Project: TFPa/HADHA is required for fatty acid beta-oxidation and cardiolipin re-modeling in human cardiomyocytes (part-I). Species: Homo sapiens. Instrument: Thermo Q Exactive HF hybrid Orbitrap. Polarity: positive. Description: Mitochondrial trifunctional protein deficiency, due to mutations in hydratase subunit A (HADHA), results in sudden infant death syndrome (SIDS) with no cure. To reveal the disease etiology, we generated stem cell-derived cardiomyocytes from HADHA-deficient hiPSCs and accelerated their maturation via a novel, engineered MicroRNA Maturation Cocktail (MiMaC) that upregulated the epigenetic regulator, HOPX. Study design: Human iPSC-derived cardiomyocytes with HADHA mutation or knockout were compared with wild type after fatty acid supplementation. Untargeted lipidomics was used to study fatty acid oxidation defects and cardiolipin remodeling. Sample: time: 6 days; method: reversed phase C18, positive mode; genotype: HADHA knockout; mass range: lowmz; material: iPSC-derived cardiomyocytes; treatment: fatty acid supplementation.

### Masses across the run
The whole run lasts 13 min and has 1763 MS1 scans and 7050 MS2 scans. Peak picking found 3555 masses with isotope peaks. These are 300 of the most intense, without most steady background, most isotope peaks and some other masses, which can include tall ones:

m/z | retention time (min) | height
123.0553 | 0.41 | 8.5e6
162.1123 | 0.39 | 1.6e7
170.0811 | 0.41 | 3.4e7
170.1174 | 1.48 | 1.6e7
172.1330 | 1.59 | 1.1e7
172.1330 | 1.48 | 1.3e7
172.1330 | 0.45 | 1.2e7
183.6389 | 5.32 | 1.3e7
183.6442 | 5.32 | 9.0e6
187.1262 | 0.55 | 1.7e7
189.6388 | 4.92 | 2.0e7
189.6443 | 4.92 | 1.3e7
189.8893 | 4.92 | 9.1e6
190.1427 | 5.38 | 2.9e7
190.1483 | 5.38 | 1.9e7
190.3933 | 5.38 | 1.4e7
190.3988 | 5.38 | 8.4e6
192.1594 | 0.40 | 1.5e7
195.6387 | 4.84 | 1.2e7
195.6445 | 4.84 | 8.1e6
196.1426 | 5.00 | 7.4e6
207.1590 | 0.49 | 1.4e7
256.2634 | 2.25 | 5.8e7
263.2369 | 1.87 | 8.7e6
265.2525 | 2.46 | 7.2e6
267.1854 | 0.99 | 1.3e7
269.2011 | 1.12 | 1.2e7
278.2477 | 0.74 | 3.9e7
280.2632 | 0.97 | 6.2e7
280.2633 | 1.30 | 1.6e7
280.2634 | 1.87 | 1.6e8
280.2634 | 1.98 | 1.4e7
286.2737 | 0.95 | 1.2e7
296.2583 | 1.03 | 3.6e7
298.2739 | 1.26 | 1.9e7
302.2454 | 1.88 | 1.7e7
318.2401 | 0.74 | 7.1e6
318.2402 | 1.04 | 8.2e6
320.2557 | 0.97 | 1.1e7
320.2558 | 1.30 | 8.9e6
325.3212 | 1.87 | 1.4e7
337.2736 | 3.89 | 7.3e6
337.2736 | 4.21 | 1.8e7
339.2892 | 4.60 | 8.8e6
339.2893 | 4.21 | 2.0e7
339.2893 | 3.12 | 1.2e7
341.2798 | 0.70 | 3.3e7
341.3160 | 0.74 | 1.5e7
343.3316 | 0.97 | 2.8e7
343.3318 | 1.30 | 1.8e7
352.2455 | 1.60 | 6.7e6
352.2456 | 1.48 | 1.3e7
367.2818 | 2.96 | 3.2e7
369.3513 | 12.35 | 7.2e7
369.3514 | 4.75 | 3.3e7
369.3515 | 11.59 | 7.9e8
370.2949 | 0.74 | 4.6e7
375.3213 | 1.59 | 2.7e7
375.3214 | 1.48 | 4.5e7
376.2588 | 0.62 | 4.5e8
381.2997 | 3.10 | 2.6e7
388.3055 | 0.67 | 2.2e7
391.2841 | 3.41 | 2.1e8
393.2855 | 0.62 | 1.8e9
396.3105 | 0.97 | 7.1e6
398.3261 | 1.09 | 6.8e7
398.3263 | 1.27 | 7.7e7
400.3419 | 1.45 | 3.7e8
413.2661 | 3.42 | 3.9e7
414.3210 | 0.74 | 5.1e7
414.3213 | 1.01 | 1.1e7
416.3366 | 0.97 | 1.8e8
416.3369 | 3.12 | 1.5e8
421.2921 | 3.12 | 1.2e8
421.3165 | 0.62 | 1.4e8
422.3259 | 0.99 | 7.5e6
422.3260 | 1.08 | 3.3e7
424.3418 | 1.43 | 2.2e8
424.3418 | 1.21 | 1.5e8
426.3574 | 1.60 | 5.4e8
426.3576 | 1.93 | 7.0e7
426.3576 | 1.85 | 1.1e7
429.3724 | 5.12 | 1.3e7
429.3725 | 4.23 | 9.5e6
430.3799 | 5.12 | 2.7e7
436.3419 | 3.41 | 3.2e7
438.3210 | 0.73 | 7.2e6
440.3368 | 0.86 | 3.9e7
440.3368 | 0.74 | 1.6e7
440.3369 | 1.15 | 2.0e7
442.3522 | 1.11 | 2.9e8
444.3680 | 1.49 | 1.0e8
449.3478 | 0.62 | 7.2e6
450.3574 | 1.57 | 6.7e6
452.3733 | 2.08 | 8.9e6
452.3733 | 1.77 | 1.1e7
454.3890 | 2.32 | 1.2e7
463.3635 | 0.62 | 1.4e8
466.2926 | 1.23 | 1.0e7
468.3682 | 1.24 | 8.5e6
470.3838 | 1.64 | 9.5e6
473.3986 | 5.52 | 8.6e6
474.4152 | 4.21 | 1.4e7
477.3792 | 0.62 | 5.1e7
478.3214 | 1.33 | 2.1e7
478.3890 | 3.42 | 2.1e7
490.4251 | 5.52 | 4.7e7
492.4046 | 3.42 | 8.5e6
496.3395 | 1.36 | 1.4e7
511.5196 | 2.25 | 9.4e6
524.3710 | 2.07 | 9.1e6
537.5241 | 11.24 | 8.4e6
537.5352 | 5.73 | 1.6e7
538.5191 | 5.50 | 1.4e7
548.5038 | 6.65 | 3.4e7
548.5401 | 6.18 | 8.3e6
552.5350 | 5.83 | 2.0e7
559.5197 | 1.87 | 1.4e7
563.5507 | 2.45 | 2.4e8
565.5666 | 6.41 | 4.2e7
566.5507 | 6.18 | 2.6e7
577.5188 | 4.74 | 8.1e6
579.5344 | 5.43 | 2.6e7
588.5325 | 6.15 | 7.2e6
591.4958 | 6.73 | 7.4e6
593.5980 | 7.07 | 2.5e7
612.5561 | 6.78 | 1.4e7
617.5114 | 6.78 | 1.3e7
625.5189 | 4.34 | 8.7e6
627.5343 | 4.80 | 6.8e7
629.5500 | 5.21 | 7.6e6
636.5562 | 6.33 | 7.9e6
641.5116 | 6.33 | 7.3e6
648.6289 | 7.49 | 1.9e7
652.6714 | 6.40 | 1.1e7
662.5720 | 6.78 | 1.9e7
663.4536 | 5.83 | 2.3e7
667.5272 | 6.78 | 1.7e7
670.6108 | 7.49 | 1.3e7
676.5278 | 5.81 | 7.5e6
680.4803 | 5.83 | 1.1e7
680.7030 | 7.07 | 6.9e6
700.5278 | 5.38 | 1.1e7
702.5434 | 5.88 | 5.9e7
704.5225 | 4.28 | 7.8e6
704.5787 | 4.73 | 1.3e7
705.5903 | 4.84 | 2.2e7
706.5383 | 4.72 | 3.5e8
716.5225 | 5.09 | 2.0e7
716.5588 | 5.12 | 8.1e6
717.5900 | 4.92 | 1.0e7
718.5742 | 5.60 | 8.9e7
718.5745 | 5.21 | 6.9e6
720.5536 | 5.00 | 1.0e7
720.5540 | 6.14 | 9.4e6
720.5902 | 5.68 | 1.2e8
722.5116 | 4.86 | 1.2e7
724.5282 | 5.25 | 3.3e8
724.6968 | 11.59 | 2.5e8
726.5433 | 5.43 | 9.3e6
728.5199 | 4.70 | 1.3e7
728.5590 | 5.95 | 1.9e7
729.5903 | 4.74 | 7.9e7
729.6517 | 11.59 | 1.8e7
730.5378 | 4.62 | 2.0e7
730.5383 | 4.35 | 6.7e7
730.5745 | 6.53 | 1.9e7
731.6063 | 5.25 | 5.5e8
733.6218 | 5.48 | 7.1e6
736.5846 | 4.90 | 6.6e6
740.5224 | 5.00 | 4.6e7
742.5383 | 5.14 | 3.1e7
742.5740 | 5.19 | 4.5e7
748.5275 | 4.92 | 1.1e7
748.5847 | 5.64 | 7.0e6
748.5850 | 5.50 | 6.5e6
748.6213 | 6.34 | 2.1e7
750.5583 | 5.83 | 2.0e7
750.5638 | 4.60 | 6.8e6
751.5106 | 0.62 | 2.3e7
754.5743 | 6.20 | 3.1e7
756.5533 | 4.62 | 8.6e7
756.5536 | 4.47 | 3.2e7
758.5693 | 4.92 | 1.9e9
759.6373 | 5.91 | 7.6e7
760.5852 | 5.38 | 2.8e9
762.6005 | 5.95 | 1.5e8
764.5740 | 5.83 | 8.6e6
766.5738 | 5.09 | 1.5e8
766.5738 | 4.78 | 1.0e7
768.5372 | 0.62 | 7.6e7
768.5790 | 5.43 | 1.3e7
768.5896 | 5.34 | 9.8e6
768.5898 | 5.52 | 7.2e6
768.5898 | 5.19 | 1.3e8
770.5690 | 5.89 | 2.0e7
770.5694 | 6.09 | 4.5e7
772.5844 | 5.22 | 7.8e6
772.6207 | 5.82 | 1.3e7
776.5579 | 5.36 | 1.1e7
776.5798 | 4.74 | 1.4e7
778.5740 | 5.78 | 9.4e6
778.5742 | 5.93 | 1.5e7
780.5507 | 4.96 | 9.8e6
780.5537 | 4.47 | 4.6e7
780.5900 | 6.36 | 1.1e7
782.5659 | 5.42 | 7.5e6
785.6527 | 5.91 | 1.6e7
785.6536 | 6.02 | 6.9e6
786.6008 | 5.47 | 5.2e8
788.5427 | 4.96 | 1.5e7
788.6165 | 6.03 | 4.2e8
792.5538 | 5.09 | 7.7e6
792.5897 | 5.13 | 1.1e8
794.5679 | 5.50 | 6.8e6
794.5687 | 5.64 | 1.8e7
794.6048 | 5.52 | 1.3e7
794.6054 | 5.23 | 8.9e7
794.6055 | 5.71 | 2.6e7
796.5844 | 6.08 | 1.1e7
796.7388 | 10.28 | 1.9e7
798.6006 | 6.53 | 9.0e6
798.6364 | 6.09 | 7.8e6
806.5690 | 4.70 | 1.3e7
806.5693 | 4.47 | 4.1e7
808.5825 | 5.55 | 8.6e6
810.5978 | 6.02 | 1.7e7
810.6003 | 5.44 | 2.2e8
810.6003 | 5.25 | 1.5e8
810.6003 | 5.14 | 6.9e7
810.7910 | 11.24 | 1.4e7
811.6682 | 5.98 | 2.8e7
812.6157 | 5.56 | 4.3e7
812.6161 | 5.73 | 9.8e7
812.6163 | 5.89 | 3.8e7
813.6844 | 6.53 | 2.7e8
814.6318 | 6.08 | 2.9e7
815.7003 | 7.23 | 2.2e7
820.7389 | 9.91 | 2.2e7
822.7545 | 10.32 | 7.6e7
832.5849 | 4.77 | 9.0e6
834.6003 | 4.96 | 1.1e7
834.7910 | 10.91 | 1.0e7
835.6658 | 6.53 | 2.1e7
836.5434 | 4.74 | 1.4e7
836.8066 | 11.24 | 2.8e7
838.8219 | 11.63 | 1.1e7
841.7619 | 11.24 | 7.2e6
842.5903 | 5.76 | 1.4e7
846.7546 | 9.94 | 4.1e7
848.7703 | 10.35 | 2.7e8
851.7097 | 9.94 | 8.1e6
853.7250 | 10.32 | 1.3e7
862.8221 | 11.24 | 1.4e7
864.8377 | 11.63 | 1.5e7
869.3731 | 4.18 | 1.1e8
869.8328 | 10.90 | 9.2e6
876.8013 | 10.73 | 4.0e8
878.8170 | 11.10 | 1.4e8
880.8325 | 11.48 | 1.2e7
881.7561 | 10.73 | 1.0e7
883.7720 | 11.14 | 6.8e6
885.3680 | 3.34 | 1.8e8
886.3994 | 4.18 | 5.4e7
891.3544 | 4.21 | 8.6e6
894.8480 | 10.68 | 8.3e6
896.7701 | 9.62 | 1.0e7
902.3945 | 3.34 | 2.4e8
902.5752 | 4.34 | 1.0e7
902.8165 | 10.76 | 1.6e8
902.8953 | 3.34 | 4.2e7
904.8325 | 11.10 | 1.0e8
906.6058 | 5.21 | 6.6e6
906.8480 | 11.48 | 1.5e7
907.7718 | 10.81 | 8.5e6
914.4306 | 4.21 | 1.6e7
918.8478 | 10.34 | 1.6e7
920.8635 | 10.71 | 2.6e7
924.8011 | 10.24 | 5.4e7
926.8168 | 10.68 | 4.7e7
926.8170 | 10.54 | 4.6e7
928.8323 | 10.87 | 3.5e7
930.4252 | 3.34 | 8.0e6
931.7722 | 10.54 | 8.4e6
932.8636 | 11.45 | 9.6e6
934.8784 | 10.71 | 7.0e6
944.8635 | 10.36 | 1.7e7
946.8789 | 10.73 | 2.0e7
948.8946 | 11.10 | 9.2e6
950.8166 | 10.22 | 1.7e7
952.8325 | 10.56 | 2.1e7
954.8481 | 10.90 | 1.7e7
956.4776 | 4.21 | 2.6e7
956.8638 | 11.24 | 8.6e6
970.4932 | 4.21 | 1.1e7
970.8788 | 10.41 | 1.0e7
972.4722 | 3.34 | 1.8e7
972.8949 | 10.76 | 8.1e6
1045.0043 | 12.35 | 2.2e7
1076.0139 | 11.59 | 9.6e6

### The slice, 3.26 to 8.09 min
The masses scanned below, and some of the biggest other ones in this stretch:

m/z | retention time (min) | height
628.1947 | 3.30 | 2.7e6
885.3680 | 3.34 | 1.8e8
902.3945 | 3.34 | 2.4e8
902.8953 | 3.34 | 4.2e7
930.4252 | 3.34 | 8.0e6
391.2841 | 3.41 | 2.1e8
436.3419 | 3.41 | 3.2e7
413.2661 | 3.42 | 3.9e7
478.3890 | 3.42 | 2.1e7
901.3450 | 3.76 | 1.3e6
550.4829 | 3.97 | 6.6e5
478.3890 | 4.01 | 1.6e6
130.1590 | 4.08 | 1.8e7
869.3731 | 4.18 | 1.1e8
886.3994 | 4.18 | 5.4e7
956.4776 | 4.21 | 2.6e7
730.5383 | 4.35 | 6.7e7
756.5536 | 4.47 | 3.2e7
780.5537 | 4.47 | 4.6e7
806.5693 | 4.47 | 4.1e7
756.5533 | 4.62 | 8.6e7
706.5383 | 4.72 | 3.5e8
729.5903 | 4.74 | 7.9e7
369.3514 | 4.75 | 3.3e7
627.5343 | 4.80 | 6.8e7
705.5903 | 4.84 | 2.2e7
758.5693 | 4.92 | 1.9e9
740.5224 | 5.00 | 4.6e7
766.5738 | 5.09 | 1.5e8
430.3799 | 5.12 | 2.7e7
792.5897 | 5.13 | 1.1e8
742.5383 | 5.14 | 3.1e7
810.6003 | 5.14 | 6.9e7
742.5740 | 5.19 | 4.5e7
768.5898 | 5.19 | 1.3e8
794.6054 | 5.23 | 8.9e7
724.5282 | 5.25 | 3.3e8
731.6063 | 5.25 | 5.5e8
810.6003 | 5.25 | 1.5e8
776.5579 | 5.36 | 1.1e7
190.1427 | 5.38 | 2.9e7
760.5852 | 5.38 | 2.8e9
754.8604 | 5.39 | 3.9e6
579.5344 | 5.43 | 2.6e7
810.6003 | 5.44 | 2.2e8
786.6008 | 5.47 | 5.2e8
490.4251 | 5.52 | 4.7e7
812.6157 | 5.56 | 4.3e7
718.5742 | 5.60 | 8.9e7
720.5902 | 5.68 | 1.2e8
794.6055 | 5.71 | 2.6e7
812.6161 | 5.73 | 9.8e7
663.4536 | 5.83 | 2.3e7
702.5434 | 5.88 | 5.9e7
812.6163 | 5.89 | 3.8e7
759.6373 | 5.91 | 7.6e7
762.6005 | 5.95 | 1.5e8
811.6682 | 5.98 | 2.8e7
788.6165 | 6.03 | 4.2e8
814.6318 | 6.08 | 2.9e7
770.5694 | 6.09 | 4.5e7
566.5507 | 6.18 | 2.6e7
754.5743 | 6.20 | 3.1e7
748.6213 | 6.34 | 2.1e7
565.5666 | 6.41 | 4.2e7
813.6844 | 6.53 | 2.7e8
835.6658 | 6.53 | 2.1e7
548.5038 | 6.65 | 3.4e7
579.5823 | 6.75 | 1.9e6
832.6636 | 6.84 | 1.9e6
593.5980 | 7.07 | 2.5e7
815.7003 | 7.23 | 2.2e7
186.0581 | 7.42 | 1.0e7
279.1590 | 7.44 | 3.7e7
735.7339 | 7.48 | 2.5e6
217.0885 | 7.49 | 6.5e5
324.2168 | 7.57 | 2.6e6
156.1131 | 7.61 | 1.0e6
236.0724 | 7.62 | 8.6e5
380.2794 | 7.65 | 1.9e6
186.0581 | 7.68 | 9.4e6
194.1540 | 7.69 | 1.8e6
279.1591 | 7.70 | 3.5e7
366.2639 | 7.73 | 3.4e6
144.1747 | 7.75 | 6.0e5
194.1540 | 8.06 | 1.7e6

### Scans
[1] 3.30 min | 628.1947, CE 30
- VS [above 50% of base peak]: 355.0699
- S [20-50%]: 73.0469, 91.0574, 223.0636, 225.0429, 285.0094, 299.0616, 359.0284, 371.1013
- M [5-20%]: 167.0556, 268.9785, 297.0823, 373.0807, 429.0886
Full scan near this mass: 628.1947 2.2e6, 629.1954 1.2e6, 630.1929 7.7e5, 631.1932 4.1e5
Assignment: Reads as siloxane background ion.

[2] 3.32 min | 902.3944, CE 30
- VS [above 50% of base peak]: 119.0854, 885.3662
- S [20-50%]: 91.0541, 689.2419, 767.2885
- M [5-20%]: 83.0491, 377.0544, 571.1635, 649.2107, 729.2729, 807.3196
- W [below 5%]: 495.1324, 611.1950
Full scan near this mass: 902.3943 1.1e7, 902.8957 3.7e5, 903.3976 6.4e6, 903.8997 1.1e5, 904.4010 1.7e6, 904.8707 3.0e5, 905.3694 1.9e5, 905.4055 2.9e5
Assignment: Tentative composition C53H62NO8P2+. Another ion of the same compound would help confirm this.
Annotated peaks: 885.3662 C53H59O8P2+ (NH3 lost); 807.3196 C47H53O8P2+ (C6H9N lost); 767.2885 C44H49O8P2+; 729.2729 C41H47O8P2+; 689.2419 C38H43O8P2+; 649.2107 C35H39O8P2+; 611.1950 C32H37O8P2+; 571.1635 C29H33O8P2+; 377.0544 C14H19O8P2+; 119.0854 C9H11+; 91.0541 C7H7+; 83.0491 C5H7O+

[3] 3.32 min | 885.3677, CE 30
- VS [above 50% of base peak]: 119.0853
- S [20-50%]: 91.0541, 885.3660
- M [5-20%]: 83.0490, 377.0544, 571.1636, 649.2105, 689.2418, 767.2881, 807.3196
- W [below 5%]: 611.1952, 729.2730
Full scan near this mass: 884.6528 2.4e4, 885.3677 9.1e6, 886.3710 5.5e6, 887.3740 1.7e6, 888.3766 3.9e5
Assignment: Elutes with scan 2, whose fragments include this mass, so it may be a piece broken off in the ion source. Going by this scan only: [M+H]+ of C53H58O8P2; best candidate, uncertain: CC(C)(c1ccccc1)c1ccc(OP2(=O)OCC3(CO2)COP(=O)(Oc2ccc(C(C)(C)c4ccccc4)cc2C(C)(C)c2ccccc2)OC3)c(C(C)(C)c2ccccc2)c1.
Ranked candidates for C53H58O8P2 [M+H]+: CC(C)(c1ccccc1)c1ccc(OP2(=O)OCC3(CO2)COP(=O)(Oc2ccc(C(C)(C)c4ccccc4)cc2C(C)(C)c2ccccc2)OC3)c(C(C)(C)c2ccccc2)c1, p=0.57; none of these, p=0.43
Annotated peaks: 885.3660 precursor; 807.3196 C47H53O8P2+ (C6H6 lost); 767.2881 C44H49O8P2+; 689.2418 C38H43O8P2+; 649.2105 C35H39O8P2+; 571.1636 C29H33O8P2+; 377.0544 C14H19O8P2+; 119.0853 C9H11+; 91.0541 C7H7+; 83.0490 C5H7O+

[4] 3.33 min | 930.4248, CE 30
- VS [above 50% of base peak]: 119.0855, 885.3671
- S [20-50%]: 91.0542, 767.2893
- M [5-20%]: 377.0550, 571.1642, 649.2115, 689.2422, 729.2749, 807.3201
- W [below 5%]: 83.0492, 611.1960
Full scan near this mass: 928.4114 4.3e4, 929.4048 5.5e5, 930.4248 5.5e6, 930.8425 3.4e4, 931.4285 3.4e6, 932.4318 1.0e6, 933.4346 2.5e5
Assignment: Losses from the precursor: C2H7N to 885.3671. Small ions: 119.0855 C9H11+, 91.0542 C7H7+. Possible markers: 91.0542 (benzyl or tropylium).

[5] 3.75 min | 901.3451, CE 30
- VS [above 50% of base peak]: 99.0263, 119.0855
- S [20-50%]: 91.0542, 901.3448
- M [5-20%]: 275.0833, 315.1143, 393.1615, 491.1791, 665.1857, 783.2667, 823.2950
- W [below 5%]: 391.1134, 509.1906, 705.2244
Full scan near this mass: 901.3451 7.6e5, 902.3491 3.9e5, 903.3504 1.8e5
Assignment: Small ions: 119.0855 C9H11+, 91.0542 C7H7+. Possible markers: 91.0542 (benzyl or tropylium).

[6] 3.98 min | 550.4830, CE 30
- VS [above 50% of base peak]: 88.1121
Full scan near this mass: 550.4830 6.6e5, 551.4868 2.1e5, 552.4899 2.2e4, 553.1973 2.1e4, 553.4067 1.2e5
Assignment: Tentative formulas, best first: C34H64NO4+ 0.85. Small ions: 88.1121 C5H14N+.

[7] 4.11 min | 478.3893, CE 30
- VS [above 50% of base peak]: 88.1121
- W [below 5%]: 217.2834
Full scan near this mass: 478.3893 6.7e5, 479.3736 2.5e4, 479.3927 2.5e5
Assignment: Composition C29H52NO4+; not identified further. Likely class: Steroids and steroid derivatives.
Annotated peaks: 88.1121 C5H14N+

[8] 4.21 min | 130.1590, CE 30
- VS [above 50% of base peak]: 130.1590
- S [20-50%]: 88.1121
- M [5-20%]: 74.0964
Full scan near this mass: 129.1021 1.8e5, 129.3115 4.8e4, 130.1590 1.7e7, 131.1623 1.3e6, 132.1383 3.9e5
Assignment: Composition C8H20N+; not identified further. Likely class: Organonitrogen compounds.
Annotated peaks: 130.1590 precursor; 88.1121 C5H14N+ (C3H6 lost); 74.0964 C4H12N+ (C4H8 lost)

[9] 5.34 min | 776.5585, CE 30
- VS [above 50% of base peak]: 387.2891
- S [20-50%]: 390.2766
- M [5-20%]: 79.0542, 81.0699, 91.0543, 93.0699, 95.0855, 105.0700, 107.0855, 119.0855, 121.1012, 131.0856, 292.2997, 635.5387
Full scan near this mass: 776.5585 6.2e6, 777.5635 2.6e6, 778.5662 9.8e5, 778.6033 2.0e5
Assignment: Likely the lipid PE O-40:7 (C45H78NO7P, [M+H]+).
Annotated peaks: 635.5387 C43H71O3+; 390.2766 C20H41NO4P+; 387.2891 C25H39O3+; 292.2997 C20H38N+; 131.0856 C10H11+; 121.1012 C9H13+; 119.0855 C9H11+; 107.0855 C8H11+; 105.0700 C8H9+; 95.0855 C7H11+; 93.0699 C7H9+; 91.0543 C7H7+; 81.0699 C6H9+; 79.0542 C6H7+

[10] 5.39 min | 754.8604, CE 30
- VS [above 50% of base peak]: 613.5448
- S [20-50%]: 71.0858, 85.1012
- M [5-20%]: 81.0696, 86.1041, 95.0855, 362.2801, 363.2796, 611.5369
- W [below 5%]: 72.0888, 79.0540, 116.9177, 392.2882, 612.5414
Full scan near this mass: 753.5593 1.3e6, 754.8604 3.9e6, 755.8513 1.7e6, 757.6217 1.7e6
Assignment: Small ions: 95.0855 C7H11+, 85.1012 C6H13+, 81.0696 C6H9+, 71.0858 C5H11+.

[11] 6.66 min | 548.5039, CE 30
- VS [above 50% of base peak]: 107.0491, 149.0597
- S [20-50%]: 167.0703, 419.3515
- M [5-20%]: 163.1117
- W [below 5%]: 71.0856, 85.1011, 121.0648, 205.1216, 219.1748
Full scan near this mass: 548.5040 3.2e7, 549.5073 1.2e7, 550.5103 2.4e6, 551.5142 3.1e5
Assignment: Likely Irganox 1076, CCCCCCCCCCCCCCCCCCOC(=O)CCc1cc(C(C)(C)C)c(O)c(C(C)(C)C)c1 or a close isomer (C35H62O3, [M+NH4]+). Likely class: Fatty Acyls.
Annotated peaks: 419.3515 C27H47O3+; 219.1748 C15H23O+; 205.1216 C13H17O2+; 167.0703 C9H11O3+; 163.1117 C11H15O+; 149.0597 C9H9O2+; 107.0491 C7H7O+; 71.0856 C5H11+

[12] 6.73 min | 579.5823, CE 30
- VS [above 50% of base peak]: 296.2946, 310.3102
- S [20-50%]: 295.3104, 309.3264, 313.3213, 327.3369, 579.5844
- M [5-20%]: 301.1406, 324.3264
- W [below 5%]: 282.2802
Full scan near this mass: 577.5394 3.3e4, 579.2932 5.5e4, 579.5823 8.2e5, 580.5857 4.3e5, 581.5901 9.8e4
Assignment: Likely N-[2-(heptadecanoylamino)ethyl]octadecanamide, CCCCCCCCCCCCCCCCCC(=O)NCCNC(=O)CCCCCCCCCCCCCCCC or a close isomer (C37H74N2O2, [M+H]+). Likely class: Fatty Acyls.
Annotated peaks: 579.5844 precursor; 327.3369 C20H43N2O+; 324.3264 C21H42NO+; 313.3213 C19H41N2O+; 310.3102 C20H40NO+; 309.3264 C20H41N2+; 296.2946 C19H38NO+; 295.3104 C19H39N2+

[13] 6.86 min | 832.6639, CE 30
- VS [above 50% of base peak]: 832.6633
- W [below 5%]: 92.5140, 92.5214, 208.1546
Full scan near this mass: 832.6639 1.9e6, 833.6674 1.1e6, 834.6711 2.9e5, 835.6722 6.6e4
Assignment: Composition C48H91NNaO8+; not identified further. Another ion of the same compound would help confirm this.

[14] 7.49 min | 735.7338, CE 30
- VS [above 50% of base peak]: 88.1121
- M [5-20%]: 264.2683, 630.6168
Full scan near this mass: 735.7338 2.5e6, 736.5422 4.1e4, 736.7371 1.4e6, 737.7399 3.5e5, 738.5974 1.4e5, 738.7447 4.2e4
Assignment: Tentative formulas, best first: C47H95N2O3+ 0.38. Small ions: 88.1121 C5H14N+.

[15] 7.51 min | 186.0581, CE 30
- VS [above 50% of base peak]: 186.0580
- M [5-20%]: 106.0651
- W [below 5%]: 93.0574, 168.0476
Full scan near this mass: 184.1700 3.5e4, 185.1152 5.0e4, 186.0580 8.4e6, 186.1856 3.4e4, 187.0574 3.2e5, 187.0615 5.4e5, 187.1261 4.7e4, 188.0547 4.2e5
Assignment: Tentative composition C8H12NO2S+. The call may need more than this one scan.
Annotated peaks: 186.0580 precursor; 168.0476 C8H10NOS+ (H2O lost); 106.0651 C7H8N+ (CH4O2S lost); 93.0574 C6H7N+•

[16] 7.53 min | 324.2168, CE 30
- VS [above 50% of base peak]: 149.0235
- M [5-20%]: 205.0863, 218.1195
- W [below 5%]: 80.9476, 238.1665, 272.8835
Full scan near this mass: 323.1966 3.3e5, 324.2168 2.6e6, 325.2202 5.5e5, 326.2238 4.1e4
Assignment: Likely formula C18H26O4 ([M+NH4]+, ion C18H30NO4+). Likely class: Benzene and substituted derivatives.
Ranked candidates for C18H26O4 [M+NH4]+: 1-O-butyl 2-O-hexyl benzene-1,2-dicarboxylate, CCCCCCOC(=O)c1ccccc1C(=O)OCCCC, p=0.12; none of these, p=0.88
Annotated peaks: 149.0235 C8H5O3+

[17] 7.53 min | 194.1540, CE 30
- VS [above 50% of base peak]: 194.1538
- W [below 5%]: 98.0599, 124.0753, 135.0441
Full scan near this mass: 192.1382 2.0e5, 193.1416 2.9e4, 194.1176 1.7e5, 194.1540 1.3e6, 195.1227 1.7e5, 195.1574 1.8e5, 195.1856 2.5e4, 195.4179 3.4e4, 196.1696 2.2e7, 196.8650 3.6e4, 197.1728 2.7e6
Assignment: Tentative composition C12H20NO+.

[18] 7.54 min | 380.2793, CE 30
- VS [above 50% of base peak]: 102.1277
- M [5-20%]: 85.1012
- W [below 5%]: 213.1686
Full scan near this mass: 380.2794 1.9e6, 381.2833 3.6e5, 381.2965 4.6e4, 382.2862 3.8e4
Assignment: Tentative composition C22H38NO4+.
Annotated peaks: 102.1277 C6H16N+; 85.1012 C6H13+

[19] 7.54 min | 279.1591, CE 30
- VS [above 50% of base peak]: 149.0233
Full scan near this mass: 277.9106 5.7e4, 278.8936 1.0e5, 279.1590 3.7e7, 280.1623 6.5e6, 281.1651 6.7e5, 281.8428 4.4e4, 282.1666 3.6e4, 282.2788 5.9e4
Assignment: [M+H]+ of C16H22O4; a weak lead is Dibutyl phthalate, CCCCOC(=O)c1ccccc1C(=O)OCCCC or something close to it. Likely class: Benzene and substituted derivatives.
Ranked candidates for C16H22O4 [M+H]+: Dibutyl phthalate, CCCCOC(=O)c1ccccc1C(=O)OCCCC, p=0.44; Diisobutyl phthalate, CC(C)COC(=O)c1ccccc1C(=O)OCC(C)C, p=0.06; Octyl hydrogen phthalate, CCCCCCCCOC(=O)c1ccccc1C(=O)O, p=0.05; none of these, p=0.45
Annotated peaks: 149.0233 C8H5O3+

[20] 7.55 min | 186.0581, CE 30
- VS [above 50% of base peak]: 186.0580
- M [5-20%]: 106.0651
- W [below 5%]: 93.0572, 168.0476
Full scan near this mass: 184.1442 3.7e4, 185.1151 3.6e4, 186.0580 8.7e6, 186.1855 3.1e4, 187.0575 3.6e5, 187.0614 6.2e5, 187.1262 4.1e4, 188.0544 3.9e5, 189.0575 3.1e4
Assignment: Tentative composition C8H12NO2S+. The call may need more than this one scan.
Annotated peaks: 186.0580 precursor; 168.0476 C8H10NOS+ (H2O lost); 106.0651 C7H8N+ (CH4O2S lost); 93.0572 C6H7N+•

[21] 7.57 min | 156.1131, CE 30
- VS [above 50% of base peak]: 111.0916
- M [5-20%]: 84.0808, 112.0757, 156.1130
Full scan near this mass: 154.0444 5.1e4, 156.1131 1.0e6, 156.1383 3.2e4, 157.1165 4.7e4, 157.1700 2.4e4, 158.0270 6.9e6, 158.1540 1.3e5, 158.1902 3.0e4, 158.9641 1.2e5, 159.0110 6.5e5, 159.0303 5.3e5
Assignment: Likely formula C7H13N3O ([M+H]+, ion C7H14N3O+). Likely class: Carboxylic acids and derivatives.
Annotated peaks: 156.1130 precursor; 112.0757 C6H10NO+ (CH4N2 lost); 111.0916 C6H11N2+ (CH3NO lost); 84.0808 C5H10N+ (C2H4N2O lost)

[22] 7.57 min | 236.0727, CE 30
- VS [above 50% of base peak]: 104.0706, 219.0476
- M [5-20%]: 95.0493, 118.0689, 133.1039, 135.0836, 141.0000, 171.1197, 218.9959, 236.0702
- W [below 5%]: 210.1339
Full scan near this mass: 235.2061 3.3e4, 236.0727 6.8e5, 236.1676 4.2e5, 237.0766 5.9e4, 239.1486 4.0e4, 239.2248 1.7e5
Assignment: Small ions: 104.0706 C4H10NO2+, 95.0493 C6H7O+.

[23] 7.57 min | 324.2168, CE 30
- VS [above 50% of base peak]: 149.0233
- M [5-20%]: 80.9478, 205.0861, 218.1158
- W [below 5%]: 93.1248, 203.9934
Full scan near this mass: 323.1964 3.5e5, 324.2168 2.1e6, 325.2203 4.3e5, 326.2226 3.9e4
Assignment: Likely formula C18H26O4 ([M+NH4]+, ion C18H30NO4+). Likely class: Benzene and substituted derivatives.
Ranked candidates for C18H26O4 [M+NH4]+: 1-O-butyl 2-O-hexyl benzene-1,2-dicarboxylate, CCCCCCOC(=O)c1ccccc1C(=O)OCCCC, p=0.12; none of these, p=0.88
Annotated peaks: 149.0233 C8H5O3+

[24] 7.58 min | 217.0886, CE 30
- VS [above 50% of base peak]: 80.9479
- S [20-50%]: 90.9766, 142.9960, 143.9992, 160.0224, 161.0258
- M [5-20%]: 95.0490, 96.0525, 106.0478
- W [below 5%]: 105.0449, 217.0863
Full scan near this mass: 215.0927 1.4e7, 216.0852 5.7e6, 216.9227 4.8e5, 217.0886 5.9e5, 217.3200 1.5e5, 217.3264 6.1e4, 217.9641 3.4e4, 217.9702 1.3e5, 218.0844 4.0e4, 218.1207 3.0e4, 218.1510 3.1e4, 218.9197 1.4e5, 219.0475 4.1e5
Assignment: Small ions: 95.0490 C6H7O+. The spectrum may be mixed.

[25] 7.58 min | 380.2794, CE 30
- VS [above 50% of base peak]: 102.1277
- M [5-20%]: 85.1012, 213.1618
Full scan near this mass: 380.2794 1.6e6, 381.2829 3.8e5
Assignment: Tentative composition C22H38NO4+.
Annotated peaks: 102.1277 C6H16N+; 85.1012 C6H13+

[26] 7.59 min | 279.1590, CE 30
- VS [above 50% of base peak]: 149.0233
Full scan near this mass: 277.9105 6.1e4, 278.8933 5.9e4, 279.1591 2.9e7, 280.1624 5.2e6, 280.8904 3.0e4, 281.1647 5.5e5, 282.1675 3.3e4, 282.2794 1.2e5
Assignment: Likely formula C16H22O4 ([M+H]+, ion C16H23O4+). Likely class: Benzene and substituted derivatives.
Ranked candidates for C16H22O4 [M+H]+: Dibutyl phthalate, CCCCOC(=O)c1ccccc1C(=O)OCCCC, p=0.44; Diisobutyl phthalate, CC(C)COC(=O)c1ccccc1C(=O)OCC(C)C, p=0.10; Octyl hydrogen phthalate, CCCCCCCCOC(=O)c1ccccc1C(=O)O, p=0.07; none of these, p=0.39
Annotated peaks: 149.0233 C8H5O3+

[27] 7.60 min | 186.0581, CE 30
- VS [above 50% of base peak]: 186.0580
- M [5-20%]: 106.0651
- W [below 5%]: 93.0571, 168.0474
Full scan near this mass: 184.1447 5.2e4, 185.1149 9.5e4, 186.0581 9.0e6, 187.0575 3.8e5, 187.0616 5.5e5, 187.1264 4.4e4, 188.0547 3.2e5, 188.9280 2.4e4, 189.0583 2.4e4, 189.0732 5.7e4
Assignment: Tentative composition C8H12NO2S+. The call may need more than this one scan.
Annotated peaks: 186.0580 precursor; 168.0474 C8H10NOS+ (H2O lost); 106.0651 C7H8N+ (CH4O2S lost); 93.0571 C6H7N+•

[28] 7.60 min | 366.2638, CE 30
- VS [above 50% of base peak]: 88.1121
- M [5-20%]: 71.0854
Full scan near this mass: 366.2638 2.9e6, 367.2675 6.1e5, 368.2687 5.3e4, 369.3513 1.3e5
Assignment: Tentative composition C21H36NO4+.
Annotated peaks: 88.1121 C5H14N+; 71.0854 C5H11+

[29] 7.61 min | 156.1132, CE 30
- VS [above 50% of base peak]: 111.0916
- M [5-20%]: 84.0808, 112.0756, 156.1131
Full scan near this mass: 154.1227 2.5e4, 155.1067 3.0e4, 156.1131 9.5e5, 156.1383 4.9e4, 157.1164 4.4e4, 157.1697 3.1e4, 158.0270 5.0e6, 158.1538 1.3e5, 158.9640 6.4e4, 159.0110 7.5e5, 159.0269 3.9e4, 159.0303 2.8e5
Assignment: Likely formula C7H13N3O ([M+H]+, ion C7H14N3O+). Likely class: Carboxylic acids and derivatives.
Annotated peaks: 156.1131 precursor; 112.0756 C6H10NO+ (CH4N2 lost); 111.0916 C6H11N2+ (CH3NO lost); 84.0808 C5H10N+ (C2H4N2O lost)

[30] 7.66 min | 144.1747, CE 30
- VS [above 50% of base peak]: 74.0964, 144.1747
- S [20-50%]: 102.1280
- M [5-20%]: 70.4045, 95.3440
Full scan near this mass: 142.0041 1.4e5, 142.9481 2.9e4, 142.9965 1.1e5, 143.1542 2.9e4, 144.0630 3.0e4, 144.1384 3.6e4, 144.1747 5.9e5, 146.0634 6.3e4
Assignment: Likely formula C9H21N ([M+H]+, ion C9H22N+). Likely class: Organonitrogen compounds.
Annotated peaks: 144.1747 precursor; 102.1280 C6H16N+ (C3H6 lost); 74.0964 C4H12N+ (C5H10 lost)

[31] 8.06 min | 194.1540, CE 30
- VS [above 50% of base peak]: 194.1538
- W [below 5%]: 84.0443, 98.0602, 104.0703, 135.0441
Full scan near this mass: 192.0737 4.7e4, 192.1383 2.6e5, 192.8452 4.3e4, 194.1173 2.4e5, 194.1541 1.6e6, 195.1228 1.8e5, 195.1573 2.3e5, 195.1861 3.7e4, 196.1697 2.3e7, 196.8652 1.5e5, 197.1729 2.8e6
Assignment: Tentative composition C12H20NO+. The call may need more than this one scan.

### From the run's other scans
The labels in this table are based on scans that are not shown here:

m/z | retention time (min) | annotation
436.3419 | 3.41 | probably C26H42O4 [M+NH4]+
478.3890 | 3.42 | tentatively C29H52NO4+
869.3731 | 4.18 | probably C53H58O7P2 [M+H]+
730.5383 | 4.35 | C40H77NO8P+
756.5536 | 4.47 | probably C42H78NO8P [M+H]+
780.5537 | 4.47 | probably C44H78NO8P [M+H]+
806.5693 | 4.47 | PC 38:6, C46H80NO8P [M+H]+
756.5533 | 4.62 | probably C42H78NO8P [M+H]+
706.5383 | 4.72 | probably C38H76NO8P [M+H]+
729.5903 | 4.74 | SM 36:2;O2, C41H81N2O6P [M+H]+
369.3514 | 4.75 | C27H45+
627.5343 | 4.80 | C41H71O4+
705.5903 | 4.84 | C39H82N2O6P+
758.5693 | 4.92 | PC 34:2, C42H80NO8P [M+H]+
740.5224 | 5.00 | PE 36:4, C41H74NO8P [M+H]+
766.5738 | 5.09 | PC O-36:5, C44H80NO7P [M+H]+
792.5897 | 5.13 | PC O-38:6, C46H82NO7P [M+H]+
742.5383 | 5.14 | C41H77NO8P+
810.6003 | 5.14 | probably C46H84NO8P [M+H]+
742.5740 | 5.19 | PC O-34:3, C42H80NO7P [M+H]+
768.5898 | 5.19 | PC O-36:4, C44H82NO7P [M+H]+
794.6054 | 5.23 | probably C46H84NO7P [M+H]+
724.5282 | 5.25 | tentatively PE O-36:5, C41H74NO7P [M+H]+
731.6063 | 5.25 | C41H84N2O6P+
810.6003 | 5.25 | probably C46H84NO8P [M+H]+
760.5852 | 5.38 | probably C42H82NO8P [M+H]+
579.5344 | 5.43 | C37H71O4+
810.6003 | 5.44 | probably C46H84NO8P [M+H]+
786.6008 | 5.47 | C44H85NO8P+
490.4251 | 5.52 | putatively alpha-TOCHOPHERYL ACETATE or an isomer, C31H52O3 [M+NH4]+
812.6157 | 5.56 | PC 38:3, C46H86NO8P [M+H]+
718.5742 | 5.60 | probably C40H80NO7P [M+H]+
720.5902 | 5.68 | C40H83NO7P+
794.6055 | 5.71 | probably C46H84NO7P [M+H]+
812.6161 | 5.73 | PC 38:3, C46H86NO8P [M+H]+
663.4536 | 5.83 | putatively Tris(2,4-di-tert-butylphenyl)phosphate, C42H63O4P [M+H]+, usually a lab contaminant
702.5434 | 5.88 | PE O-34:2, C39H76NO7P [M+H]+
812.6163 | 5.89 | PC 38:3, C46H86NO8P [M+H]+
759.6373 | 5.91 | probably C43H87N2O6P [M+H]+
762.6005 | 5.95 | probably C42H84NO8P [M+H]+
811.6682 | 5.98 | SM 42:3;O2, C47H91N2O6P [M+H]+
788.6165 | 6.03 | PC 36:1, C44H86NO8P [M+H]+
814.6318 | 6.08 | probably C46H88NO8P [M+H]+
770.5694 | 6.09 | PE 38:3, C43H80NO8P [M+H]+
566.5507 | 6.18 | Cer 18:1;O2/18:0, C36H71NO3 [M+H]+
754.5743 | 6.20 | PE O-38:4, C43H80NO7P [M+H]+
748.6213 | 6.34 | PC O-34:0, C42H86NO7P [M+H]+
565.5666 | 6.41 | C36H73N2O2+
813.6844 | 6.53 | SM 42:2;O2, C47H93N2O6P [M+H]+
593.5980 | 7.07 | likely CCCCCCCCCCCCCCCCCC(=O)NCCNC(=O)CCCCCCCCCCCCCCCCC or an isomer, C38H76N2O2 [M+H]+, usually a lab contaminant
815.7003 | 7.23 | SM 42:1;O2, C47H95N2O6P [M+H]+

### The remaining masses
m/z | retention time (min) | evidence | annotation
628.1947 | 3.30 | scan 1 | probably a siloxane background ion
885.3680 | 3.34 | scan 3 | tentatively CC(C)(c1ccccc1)c1ccc(OP2(=O)OCC3(CO2)COP(=O)(Oc2ccc(C(C)(C)c4ccccc4)cc2C(C)(C)c2ccccc2)OC3)c(C(C)(C)c2ccccc2)c1, C53H58O8P2 [M+H]+, usually a lab contaminant
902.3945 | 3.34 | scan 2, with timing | probably [M+NH4]+ of the molecule that gives 885.3680 (C53H58O8P2), usually a lab contaminant
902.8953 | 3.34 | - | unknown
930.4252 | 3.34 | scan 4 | unknown
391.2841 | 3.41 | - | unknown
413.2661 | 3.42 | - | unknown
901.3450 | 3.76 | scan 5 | unknown
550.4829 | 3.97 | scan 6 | unknown
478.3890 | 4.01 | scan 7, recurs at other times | C29H52NO4+ (perhaps background, or a peak's tail)
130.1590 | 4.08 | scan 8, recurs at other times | C8H20N+ (perhaps background, or a peak's tail)
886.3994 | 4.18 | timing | probably [M+NH4]+ of the molecule that gives 869.3731 (C53H58O7P2)
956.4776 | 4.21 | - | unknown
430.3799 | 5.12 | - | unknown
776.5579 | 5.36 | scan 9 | likely PE O-40:7, C45H78NO7P [M+H]+
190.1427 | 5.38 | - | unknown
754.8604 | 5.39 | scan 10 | unknown
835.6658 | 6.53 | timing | probably [M+Na]+ of the molecule that gives 813.6844 (SM 42:2;O2)
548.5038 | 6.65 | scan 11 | likely Irganox 1076 or an isomer, C35H62O3 [M+NH4]+, usually a lab contaminant
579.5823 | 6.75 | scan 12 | likely N-[2-(heptadecanoylamino)ethyl]octadecanamide or an isomer, C37H74N2O2 [M+H]+, usually a lab contaminant
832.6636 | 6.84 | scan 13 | probably C48H91NNaO8+
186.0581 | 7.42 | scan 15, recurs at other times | tentatively C8H12NO2S+ (perhaps background, or a peak's tail)
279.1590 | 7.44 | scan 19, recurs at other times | tentatively Dibutyl phthalate or an isomer, C16H22O4 [M+H]+, usually a lab contaminant (perhaps background, or a peak's tail)
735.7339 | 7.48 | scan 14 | unknown
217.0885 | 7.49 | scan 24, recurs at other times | unknown (perhaps background, or a peak's tail)
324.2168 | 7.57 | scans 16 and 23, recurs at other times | probably C18H26O4 [M+NH4]+ (perhaps background, or a peak's tail)
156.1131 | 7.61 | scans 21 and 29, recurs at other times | probably C7H13N3O [M+H]+ (perhaps background, or a peak's tail)
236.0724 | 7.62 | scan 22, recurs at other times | unknown (perhaps background, or a peak's tail)
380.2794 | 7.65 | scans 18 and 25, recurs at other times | tentatively C22H38NO4+ (perhaps background, or a peak's tail)
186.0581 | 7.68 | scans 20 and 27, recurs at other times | tentatively C8H12NO2S+ (perhaps background, or a peak's tail)
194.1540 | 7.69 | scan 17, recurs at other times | tentatively C12H20NO+ (perhaps background, or a peak's tail)
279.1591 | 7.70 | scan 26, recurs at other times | probably C16H22O4 [M+H]+ (perhaps background, or a peak's tail)
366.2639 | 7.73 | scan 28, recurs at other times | tentatively C21H36NO4+ (perhaps background, or a peak's tail)
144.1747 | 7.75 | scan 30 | probably C9H21N [M+H]+
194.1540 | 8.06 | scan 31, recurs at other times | tentatively C12H20NO+ (perhaps background, or a peak's tail)

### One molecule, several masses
- At 3.34 min, 2 masses probably come from one molecule, tentatively CC(C)(c1ccccc1)c1ccc(OP2(=O)OCC3(CO2)COP(=O)(Oc2ccc(C(C)(C)c4ccccc4)cc2C(C)(C)c2ccccc2)OC3)c(C(C)(C)c2ccccc2)c1 (C53H58O8P2), usually a lab contaminant: 885.3680 [M+H]+ and 902.3945 [M+NH4]+.
- At 4.18 min, 2 masses probably come from one molecule, C53H58O7P2: 869.3731 [M+H]+ and 886.3994 [M+NH4]+.
- At 6.53 min, 2 masses probably come from one molecule, SM 42:2;O2 (C47H93N2O6P): 813.6844 [M+H]+ and 835.6658 [M+Na]+.